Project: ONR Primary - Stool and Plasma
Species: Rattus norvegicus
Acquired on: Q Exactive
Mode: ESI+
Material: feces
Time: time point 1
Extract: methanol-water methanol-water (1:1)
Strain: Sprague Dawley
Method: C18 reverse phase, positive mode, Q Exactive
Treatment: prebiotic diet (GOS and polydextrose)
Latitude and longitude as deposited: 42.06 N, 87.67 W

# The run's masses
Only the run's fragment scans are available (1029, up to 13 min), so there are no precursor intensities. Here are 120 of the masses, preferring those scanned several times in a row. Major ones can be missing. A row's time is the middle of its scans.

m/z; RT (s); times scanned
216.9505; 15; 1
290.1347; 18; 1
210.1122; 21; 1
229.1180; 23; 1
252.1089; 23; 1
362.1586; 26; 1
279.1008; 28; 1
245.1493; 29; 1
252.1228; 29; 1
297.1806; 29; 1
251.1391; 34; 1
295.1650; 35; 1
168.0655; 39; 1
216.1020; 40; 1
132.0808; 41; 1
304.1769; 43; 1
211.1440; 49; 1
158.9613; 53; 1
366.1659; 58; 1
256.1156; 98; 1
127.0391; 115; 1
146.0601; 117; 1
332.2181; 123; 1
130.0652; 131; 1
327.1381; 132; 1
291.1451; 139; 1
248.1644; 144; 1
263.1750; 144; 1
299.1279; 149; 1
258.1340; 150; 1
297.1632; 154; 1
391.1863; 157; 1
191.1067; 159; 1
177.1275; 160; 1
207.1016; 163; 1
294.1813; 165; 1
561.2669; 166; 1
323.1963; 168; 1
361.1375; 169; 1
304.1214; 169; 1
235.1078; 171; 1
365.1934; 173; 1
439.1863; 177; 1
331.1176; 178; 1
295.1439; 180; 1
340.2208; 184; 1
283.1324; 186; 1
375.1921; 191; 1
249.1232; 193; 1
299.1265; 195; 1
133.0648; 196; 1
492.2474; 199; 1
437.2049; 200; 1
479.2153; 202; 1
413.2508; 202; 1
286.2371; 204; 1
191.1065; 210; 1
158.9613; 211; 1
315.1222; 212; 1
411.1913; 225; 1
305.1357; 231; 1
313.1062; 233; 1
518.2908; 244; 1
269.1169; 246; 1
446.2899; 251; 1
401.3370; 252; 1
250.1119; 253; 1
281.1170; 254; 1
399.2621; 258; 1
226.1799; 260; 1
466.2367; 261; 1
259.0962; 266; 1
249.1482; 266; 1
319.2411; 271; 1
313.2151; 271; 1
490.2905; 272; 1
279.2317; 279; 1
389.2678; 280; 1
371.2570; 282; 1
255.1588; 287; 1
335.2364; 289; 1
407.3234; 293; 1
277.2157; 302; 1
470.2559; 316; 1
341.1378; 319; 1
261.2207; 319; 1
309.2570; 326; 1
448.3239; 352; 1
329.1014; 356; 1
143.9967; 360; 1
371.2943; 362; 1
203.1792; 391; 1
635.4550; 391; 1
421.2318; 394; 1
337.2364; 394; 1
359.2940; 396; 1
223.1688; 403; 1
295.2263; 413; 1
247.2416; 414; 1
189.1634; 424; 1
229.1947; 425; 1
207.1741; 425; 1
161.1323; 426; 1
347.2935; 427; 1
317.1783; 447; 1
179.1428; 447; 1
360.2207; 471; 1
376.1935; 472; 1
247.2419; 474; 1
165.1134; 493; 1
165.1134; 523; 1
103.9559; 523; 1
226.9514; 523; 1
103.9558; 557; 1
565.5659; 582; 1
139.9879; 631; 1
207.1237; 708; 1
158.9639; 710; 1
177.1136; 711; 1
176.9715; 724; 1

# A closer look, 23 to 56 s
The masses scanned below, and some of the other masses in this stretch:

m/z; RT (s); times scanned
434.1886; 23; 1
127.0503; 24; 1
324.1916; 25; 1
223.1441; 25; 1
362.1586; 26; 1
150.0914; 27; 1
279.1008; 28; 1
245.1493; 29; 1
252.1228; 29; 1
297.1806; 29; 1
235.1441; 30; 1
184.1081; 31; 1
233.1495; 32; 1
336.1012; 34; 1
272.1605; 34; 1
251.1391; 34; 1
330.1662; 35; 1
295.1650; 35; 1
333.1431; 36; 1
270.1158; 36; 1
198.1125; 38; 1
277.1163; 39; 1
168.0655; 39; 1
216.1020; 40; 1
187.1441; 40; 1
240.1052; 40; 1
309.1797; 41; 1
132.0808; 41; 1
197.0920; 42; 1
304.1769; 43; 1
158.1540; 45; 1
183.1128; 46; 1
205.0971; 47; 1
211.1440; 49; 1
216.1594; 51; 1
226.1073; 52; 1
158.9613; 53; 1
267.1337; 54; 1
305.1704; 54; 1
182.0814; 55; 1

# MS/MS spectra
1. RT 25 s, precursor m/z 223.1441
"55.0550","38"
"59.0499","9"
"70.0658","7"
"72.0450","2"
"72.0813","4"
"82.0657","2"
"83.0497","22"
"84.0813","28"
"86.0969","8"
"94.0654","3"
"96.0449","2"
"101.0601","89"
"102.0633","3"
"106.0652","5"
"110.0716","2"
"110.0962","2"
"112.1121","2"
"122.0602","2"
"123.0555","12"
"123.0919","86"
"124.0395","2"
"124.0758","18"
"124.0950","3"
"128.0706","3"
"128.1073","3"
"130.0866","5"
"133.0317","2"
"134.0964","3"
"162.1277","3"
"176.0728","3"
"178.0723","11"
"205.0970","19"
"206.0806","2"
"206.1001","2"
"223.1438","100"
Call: Best ion formula, uncertain: C12H19N2O2+.
Assigned peaks: 55.0550 C4H7+; 59.0499 C3H7O+; 70.0658 C4H8N+; 72.0813 C4H10N+; 83.0497 C5H7O+; 84.0813 C5H10N+; 86.0969 C5H12N+; 101.0601 C5H9O2+; 106.0652 C7H8N+; 123.0555 C6H7N2O+; 123.0919 C7H11N2+; 124.0758 C7H10NO+ (loss of C5H9NO); 130.0866 C6H12NO2+ (loss of C6H7N); 223.1438 C12H19N2O2+ precursor

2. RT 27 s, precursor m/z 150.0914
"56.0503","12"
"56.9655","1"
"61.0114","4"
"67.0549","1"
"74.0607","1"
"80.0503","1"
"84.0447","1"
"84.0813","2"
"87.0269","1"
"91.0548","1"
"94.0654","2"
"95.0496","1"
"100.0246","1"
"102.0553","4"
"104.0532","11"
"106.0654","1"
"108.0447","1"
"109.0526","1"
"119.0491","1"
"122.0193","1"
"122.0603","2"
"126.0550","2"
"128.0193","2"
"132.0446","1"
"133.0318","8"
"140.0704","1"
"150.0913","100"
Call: Best ion formula, uncertain: C9H12NO+. This scan alone may not settle the call.

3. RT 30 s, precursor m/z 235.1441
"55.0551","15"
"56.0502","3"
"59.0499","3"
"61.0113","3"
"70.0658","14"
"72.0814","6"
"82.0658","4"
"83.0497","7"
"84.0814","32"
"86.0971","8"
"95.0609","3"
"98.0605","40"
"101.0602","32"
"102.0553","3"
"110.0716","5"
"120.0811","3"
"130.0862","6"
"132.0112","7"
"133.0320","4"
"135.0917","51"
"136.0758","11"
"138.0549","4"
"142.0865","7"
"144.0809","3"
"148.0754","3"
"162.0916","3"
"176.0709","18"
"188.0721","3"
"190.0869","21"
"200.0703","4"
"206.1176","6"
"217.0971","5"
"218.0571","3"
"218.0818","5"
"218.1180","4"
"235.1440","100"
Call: Best ion formula, uncertain: C13H19N2O2+. This ion alone may not settle the call.
Assigned peaks: 55.0551 C4H7+; 56.0502 C3H6N+; 59.0499 C3H7O+; 70.0658 C4H8N+; 72.0814 C4H10N+; 82.0658 C5H8N+; 83.0497 C5H7O+; 84.0814 C5H10N+; 86.0971 C5H12N+; 95.0609 C5H7N2+; 98.0605 C5H8NO+; 101.0602 C5H9O2+; 102.0553 C4H8NO2+; 120.0811 C8H10N+; 130.0862 C6H12NO2+; 135.0917 C8H11N2+; 136.0758 C8H10NO+ (loss of C5H9NO); 138.0549 C7H8NO2+ (loss of C6H11N); 142.0865 C7H12NO2+ (loss of C6H7N); 144.0809 C10H10N+ (loss of C3H9NO2); 148.0754 C9H10NO+ (loss of C4H9NO); 162.0916 C10H12NO+ (loss of C3H7NO); 176.0709 C10H10NO2+ (loss of C3H9N); 190.0869 C11H12NO2+ (loss of C2H7N); 206.1176 C12H16NO2+ (loss of CH3N); 218.1180 C13H16NO2+ (loss of NH3); 235.1440 C13H19N2O2+ precursor

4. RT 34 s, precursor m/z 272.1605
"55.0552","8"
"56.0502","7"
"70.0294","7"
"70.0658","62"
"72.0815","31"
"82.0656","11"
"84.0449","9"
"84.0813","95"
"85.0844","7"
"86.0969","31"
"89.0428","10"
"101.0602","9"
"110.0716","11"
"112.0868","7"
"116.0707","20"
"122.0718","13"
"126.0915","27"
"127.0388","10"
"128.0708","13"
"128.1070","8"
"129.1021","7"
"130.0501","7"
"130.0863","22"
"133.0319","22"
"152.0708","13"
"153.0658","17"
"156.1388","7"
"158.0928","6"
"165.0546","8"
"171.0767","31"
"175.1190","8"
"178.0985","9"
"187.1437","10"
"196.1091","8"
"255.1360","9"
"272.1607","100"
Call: Best ion formula, uncertain: C12H22N3O4+. This ion alone may not settle the call.
Assigned peaks: 55.0552 C4H7+; 56.0502 C3H6N+; 70.0294 C3H4NO+; 70.0658 C4H8N+; 72.0815 C4H10N+; 82.0656 C5H8N+; 84.0449 C4H6NO+; 84.0813 C5H10N+; 86.0969 C5H12N+; 101.0602 C5H9O2+; 110.0716 C5H8N3+; 112.0868 C5H10N3+; 116.0707 C5H10NO2+; 122.0718 C6H8N3+; 126.0915 C7H12NO+; 127.0388 C6H7O3+; 128.0708 C6H10NO2+; 128.1070 C7H14NO+; 129.1021 C6H13N2O+; 130.0501 C5H8NO3+; 130.0863 C6H12NO2+; 152.0708 C8H10NO2+; 153.0658 C7H9N2O2+; 156.1388 C9H18NO+; 158.0928 C6H12N3O2+; 165.0546 C9H9O3+; 171.0767 C7H11N2O3+; 178.0985 C9H12N3O+; 187.1437 C9H19N2O2+ (loss of C3H3NO2); 196.1091 C9H14N3O2+ (loss of C3H8O2); 272.1607 C12H22N3O4+ precursor

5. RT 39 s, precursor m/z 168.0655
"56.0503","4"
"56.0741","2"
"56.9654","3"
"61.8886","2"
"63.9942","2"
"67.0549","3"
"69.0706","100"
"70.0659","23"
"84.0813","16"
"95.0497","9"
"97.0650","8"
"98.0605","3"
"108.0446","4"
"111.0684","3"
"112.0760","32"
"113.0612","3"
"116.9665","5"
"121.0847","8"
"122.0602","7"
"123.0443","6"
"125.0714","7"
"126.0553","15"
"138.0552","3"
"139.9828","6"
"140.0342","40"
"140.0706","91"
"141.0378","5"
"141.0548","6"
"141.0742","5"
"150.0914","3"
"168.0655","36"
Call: Ion formula C8H10NO3+; adduct and structure open.
Assigned peaks: 69.0706 C5H9+ (loss of C3HNO3); 70.0659 C4H8N+ (loss of C4H2O3); 84.0813 C5H10N+ (loss of C3O3); 95.0497 C6H7O+ (loss of C2H3NO2); 97.0650 C6H9O+ (loss of C2HNO2); 112.0760 C6H10NO+ (loss of C2O2); 122.0602 C7H8NO+ (loss of CH2O2); 123.0443 C7H7O2+ (loss of CH3NO); 126.0553 C6H8NO2+ (loss of C2H2O); 140.0342 C6H6NO3+ (loss of C2H4); 140.0706 C7H10NO2+ (loss of CO); 141.0548 C7H9O3+ (loss of HCN); 168.0655 C8H10NO3+ precursor

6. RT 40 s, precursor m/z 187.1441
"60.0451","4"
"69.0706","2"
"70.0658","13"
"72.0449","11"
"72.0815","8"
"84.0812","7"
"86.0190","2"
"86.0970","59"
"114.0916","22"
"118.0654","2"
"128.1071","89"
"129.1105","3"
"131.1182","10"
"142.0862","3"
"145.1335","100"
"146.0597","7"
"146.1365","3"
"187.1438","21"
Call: C9H19N2O2+; most likely C9H18N2O2 as [M+H]+. No structure assigned. Likely class: Carboxylic acids and derivatives.
Structure candidates for C9H18N2O2 [M+H]+, most likely first: N-(5-acetamidopentyl)acetamide, CC(=O)NCCCCCNC(C)=O, p=0.14; N-(4-acetamidobutyl)propanamide, CCC(=O)NCCCCNC(C)=O (in silico), p=0.05; not listed, p=0.81
Assigned peaks: 70.0658 C4H8N+; 72.0449 C3H6NO+; 72.0815 C4H10N+; 84.0812 C5H10N+; 86.0970 C5H12N+; 114.0916 C6H12NO+ (loss of C3H7NO); 128.1071 C7H14NO+ (loss of C2H5NO); 131.1182 C6H15N2O+ (loss of C3H4O); 145.1335 C7H17N2O+ (loss of C2H2O); 187.1438 C9H19N2O2+ precursor

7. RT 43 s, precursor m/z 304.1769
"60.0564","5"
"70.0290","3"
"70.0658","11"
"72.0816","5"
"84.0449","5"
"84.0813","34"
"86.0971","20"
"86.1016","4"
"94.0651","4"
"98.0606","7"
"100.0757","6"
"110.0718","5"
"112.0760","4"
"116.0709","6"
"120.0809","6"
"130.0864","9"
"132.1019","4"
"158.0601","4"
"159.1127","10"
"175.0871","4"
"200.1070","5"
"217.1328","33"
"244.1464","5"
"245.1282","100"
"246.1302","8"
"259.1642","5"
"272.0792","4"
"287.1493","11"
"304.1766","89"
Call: C15H22N5O2+; most likely C15H21N5O2 as [M+H]+. No structure assigned.
Structure candidates for C15H21N5O2 [M+H]+, most likely first: N=C(N)NCCCC1NC(=O)C(Cc2ccccc2)NC1=O, p=0.46; not listed, p=0.54
Assigned peaks: 70.0658 C4H8N+; 72.0816 C4H10N+; 84.0449 C4H6NO+; 84.0813 C5H10N+; 86.0971 C5H12N+; 98.0606 C5H8NO+; 100.0757 C5H10NO+; 110.0718 C5H8N3+; 116.0709 C5H10NO2+; 120.0809 C8H10N+; 130.0864 C6H12NO2+; 158.0601 C10H8NO+; 159.1127 C7H15N2O2+; 200.1070 C13H14NO+; 217.1328 C11H15N5+•; 245.1282 C14H17N2O2+ (loss of CH5N3); 304.1766 C15H22N5O2+ precursor

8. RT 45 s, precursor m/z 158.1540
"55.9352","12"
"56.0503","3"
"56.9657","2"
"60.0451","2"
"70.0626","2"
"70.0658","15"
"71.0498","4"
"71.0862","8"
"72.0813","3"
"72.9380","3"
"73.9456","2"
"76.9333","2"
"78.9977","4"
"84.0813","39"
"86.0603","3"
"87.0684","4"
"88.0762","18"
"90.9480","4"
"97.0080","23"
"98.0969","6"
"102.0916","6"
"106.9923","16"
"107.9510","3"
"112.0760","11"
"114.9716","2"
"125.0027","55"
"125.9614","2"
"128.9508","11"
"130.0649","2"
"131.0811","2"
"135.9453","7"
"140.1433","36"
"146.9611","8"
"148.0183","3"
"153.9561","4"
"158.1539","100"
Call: Best ion formula, uncertain: C9H20NO+.

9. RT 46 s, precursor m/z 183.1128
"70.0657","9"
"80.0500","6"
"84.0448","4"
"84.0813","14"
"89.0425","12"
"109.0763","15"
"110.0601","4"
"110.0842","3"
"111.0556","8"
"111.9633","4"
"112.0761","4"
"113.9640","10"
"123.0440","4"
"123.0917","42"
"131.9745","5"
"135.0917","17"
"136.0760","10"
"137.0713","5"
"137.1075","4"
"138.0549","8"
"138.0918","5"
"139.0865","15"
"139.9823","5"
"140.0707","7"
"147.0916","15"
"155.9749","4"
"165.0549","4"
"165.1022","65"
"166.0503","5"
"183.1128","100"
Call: Ion formula C9H15N2O2+; adduct and structure open.
Assigned peaks: 70.0657 C4H8N+; 80.0500 C5H6N+; 84.0448 C4H6NO+ (loss of C5H9NO); 84.0813 C5H10N+ (loss of C4H5NO2); 109.0763 C6H9N2+ (loss of C3H6O2); 110.0601 C6H8NO+ (loss of C3H7NO); 111.0556 C5H7N2O+ (loss of C4H8O); 112.0761 C6H10NO+ (loss of C3H5NO); 123.0440 C7H7O2+ (loss of C2H8N2); 123.0917 C7H11N2+ (loss of C2H4O2); 135.0917 C8H11N2+ (loss of CH4O2); 136.0760 C8H10NO+ (loss of CH5NO); 137.0713 C7H9N2O+ (loss of C2H6O); 137.1075 C8H13N2+ (loss of CH2O2); 138.0549 C7H8NO2+ (loss of C2H7N); 138.0918 C8H12NO+ (loss of CH3NO); 139.0865 C7H11N2O+ (loss of C2H4O); 140.0707 C7H10NO2+ (loss of C2H5N); 147.0916 C9H11N2+ (loss of 2 H2O); 165.1022 C9H13N2O+ (loss of H2O); 183.1128 C9H15N2O2+ precursor

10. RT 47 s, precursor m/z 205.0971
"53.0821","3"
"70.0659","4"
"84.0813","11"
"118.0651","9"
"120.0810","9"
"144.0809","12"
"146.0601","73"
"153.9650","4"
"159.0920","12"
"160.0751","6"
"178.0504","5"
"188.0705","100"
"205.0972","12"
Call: [M+H]+, C11H12N2O2, NC(Cc1c[nH]c2ccccc12)C(=O)O, Tryptophan [level 2] Ambiguous: O=C(O)CNCc1c[nH]c2ccccc12 fits too. Compound class: Organoheterocyclic compounds / Indoles and derivatives.
Assigned peaks: 118.0651 C8H8N+ (loss of C3H5NO2); 144.0809 C10H10N+ (loss of CH3NO2); 146.0601 C9H8NO+ (loss of C2H5NO); 159.0920 C10H11N2+ (loss of CH2O2); 160.0751 C10H10NO+ (loss of CH3NO); 188.0705 C11H10NO2+ (loss of NH3); 205.0972 C11H13N2O2+ precursor

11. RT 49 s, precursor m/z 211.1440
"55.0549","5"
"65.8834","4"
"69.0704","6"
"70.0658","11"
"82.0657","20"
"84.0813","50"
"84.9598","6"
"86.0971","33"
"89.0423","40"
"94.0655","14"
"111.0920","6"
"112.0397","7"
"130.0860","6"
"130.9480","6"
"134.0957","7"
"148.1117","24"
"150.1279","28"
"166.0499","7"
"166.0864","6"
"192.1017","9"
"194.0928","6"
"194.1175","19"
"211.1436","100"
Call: Ion formula C11H19N2O2+; adduct and structure open.
Assigned peaks: 55.0549 C4H7+; 69.0704 C5H9+; 70.0658 C4H8N+; 82.0657 C5H8N+; 84.0813 C5H10N+; 86.0971 C5H12N+; 94.0655 C6H8N+; 111.0920 C6H11N2+; 112.0397 C5H6NO2+ (loss of C6H13N); 130.0860 C6H12NO2+ (loss of C5H7N); 134.0957 C9H12N+ (loss of C2H7NO2); 148.1117 C10H14N+ (loss of CH5NO2); 150.1279 C10H16N+ (loss of CH3NO2); 166.0864 C9H12NO2+ (loss of C2H7N); 194.1175 C11H16NO2+ (loss of NH3); 211.1436 C11H19N2O2+ precursor

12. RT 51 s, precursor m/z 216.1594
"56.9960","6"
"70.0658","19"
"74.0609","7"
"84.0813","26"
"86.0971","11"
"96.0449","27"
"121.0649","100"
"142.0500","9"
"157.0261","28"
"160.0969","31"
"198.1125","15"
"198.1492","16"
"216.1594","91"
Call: C11H22NO3+; most likely C11H21NO3 as [M+H]+. No structure assigned.
Structure candidates for C11H21NO3 [M+H]+, most likely first: CC(=O)CC(C)NC(CC(C)C)C(=O)O, p=0.08; CCC=CCCCNC(C(=O)O)C(C)O, p=0.05; CCC(C)C(NC(C)CC(C)=O)C(=O)O, p=0.03; not listed, p=0.84
Assigned peaks: 70.0658 C4H8N+; 74.0609 C3H8NO+; 84.0813 C5H10N+; 86.0971 C5H12N+; 96.0449 C5H6NO+; 121.0649 C8H9O+; 160.0969 C7H14NO3+ (loss of C4H8); 198.1492 C11H20NO2+ (loss of H2O); 216.1594 C11H22NO3+ precursor

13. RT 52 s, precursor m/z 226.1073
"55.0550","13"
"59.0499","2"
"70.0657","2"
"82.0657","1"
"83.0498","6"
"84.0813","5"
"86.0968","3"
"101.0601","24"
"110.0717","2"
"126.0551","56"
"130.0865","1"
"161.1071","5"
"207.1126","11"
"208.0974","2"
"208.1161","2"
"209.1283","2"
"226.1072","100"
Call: C11H16NO4+; most likely C11H15NO4 as [M+H]+. No structure assigned.
Structure candidates for C11H15NO4 [M+H]+, most likely first: 5-(3-hydroxy-2-methyl-4-oxo-1-pyridinyl)pentanoic acid, Cc1c(O)c(=O)ccn1CCCCC(=O)O, p=0.17; not listed, p=0.83
Assigned peaks: 55.0550 C4H7+; 59.0499 C3H7O+; 70.0657 C4H8N+; 83.0498 C5H7O+; 84.0813 C5H10N+; 86.0968 C5H12N+; 101.0601 C5H9O2+; 126.0551 C6H8NO2+; 226.1072 C11H16NO4+ precursor

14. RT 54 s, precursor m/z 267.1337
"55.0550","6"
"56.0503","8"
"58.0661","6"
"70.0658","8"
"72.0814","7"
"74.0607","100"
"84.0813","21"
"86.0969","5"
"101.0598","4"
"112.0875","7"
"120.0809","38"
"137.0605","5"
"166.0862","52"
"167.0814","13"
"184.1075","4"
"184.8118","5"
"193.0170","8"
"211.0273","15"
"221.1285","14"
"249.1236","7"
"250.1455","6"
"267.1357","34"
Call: Level 3: C13H18N2O4 | [M+H]+ | H-Thr-Phe-OH or isomer | CC(O)C(N)C(=O)NC(Cc1ccccc1)C(=O)O. Belongs to Carboxylic acids and derivatives.
Assigned peaks: 56.0503 C3H6N+; 58.0661 C3H8N+; 70.0658 C4H8N+; 72.0814 C4H10N+; 74.0607 C3H8NO+; 84.0813 C5H10N+; 86.0969 C5H12N+; 120.0809 C8H10N+; 137.0605 C8H9O2+; 166.0862 C9H12NO2+; 221.1285 C12H17N2O2+ (loss of CH2O2); 249.1236 C13H17N2O3+ (loss of H2O); 267.1357 C13H19N2O4+ precursor

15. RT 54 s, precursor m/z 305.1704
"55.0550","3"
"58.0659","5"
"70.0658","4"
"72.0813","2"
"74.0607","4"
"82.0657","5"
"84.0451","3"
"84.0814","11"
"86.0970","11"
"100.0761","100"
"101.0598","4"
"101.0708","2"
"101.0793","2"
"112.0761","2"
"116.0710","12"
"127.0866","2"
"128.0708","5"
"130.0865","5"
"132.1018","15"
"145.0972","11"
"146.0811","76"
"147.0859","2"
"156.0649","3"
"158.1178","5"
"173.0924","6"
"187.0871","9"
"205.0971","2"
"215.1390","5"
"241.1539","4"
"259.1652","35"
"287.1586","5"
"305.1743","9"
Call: C13H25N2O6+; most likely C13H24N2O6 as [M+H]+. No structure assigned. Likely class: Carboxylic acids and derivatives.
Structure candidates for C13H24N2O6 [M+H]+, most likely first: CCC(C)C(NC(=O)C(NC(C)C(=O)O)C(C)O)C(=O)O (in silico), p=0.05; CCC(C)C(NC(=O)C(C)NC(C(=O)O)C(C)O)C(=O)O (in silico), p=0.05; not listed, p=0.90
Assigned peaks: 58.0659 C3H8N+; 70.0658 C4H8N+; 82.0657 C5H8N+; 84.0814 C5H10N+; 86.0970 C5H12N+; 100.0761 C5H10NO+; 101.0598 C5H9O2+; 116.0710 C5H10NO2+; 128.0708 C6H10NO2+; 130.0865 C6H12NO2+; 132.1018 C6H14NO2+; 145.0972 C6H13N2O2+; 146.0811 C6H12NO3+; 158.1178 C8H16NO2+; 173.0924 C7H13N2O3+; 187.0871 C11H11N2O+; 215.1390 C10H19N2O3+ (loss of C3H6O3); 259.1652 C12H23N2O4+ (loss of CH2O2); 305.1743 C13H25N2O6+ precursor

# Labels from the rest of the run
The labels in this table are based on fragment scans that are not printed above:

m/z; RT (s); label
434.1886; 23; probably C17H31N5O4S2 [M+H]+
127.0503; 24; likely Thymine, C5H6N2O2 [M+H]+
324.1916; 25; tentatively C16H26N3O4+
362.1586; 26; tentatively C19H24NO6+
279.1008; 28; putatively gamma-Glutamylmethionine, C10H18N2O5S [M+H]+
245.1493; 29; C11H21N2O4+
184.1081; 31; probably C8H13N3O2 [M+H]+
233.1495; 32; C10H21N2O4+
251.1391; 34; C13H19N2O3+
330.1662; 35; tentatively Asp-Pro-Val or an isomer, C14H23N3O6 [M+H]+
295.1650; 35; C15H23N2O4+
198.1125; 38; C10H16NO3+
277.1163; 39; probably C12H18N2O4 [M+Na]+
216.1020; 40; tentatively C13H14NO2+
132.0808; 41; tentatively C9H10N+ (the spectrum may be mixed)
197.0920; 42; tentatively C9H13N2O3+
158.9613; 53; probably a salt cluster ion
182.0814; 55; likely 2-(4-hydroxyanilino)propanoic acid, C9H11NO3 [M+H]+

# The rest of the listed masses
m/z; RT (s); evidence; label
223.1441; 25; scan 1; tentatively C12H19N2O2+
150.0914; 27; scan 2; tentatively C9H12NO+
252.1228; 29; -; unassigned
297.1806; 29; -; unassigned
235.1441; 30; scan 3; tentatively C13H19N2O2+
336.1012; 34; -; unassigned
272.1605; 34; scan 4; tentatively C12H22N3O4+
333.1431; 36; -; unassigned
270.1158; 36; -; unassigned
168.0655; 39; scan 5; C8H10NO3+
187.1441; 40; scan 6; probably C9H18N2O2 [M+H]+
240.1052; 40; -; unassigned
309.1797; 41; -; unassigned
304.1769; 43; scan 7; probably C15H21N5O2 [M+H]+
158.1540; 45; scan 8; tentatively C9H20NO+
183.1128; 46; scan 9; C9H15N2O2+
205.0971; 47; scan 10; putatively Tryptophan or an isomer, C11H12N2O2 [M+H]+
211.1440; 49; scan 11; C11H19N2O2+
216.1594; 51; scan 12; probably C11H21NO3 [M+H]+
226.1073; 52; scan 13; probably C11H15NO4 [M+H]+
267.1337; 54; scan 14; tentatively H-Thr-Phe-OH or an isomer, C13H18N2O4 [M+H]+
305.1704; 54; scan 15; probably C13H24N2O6 [M+H]+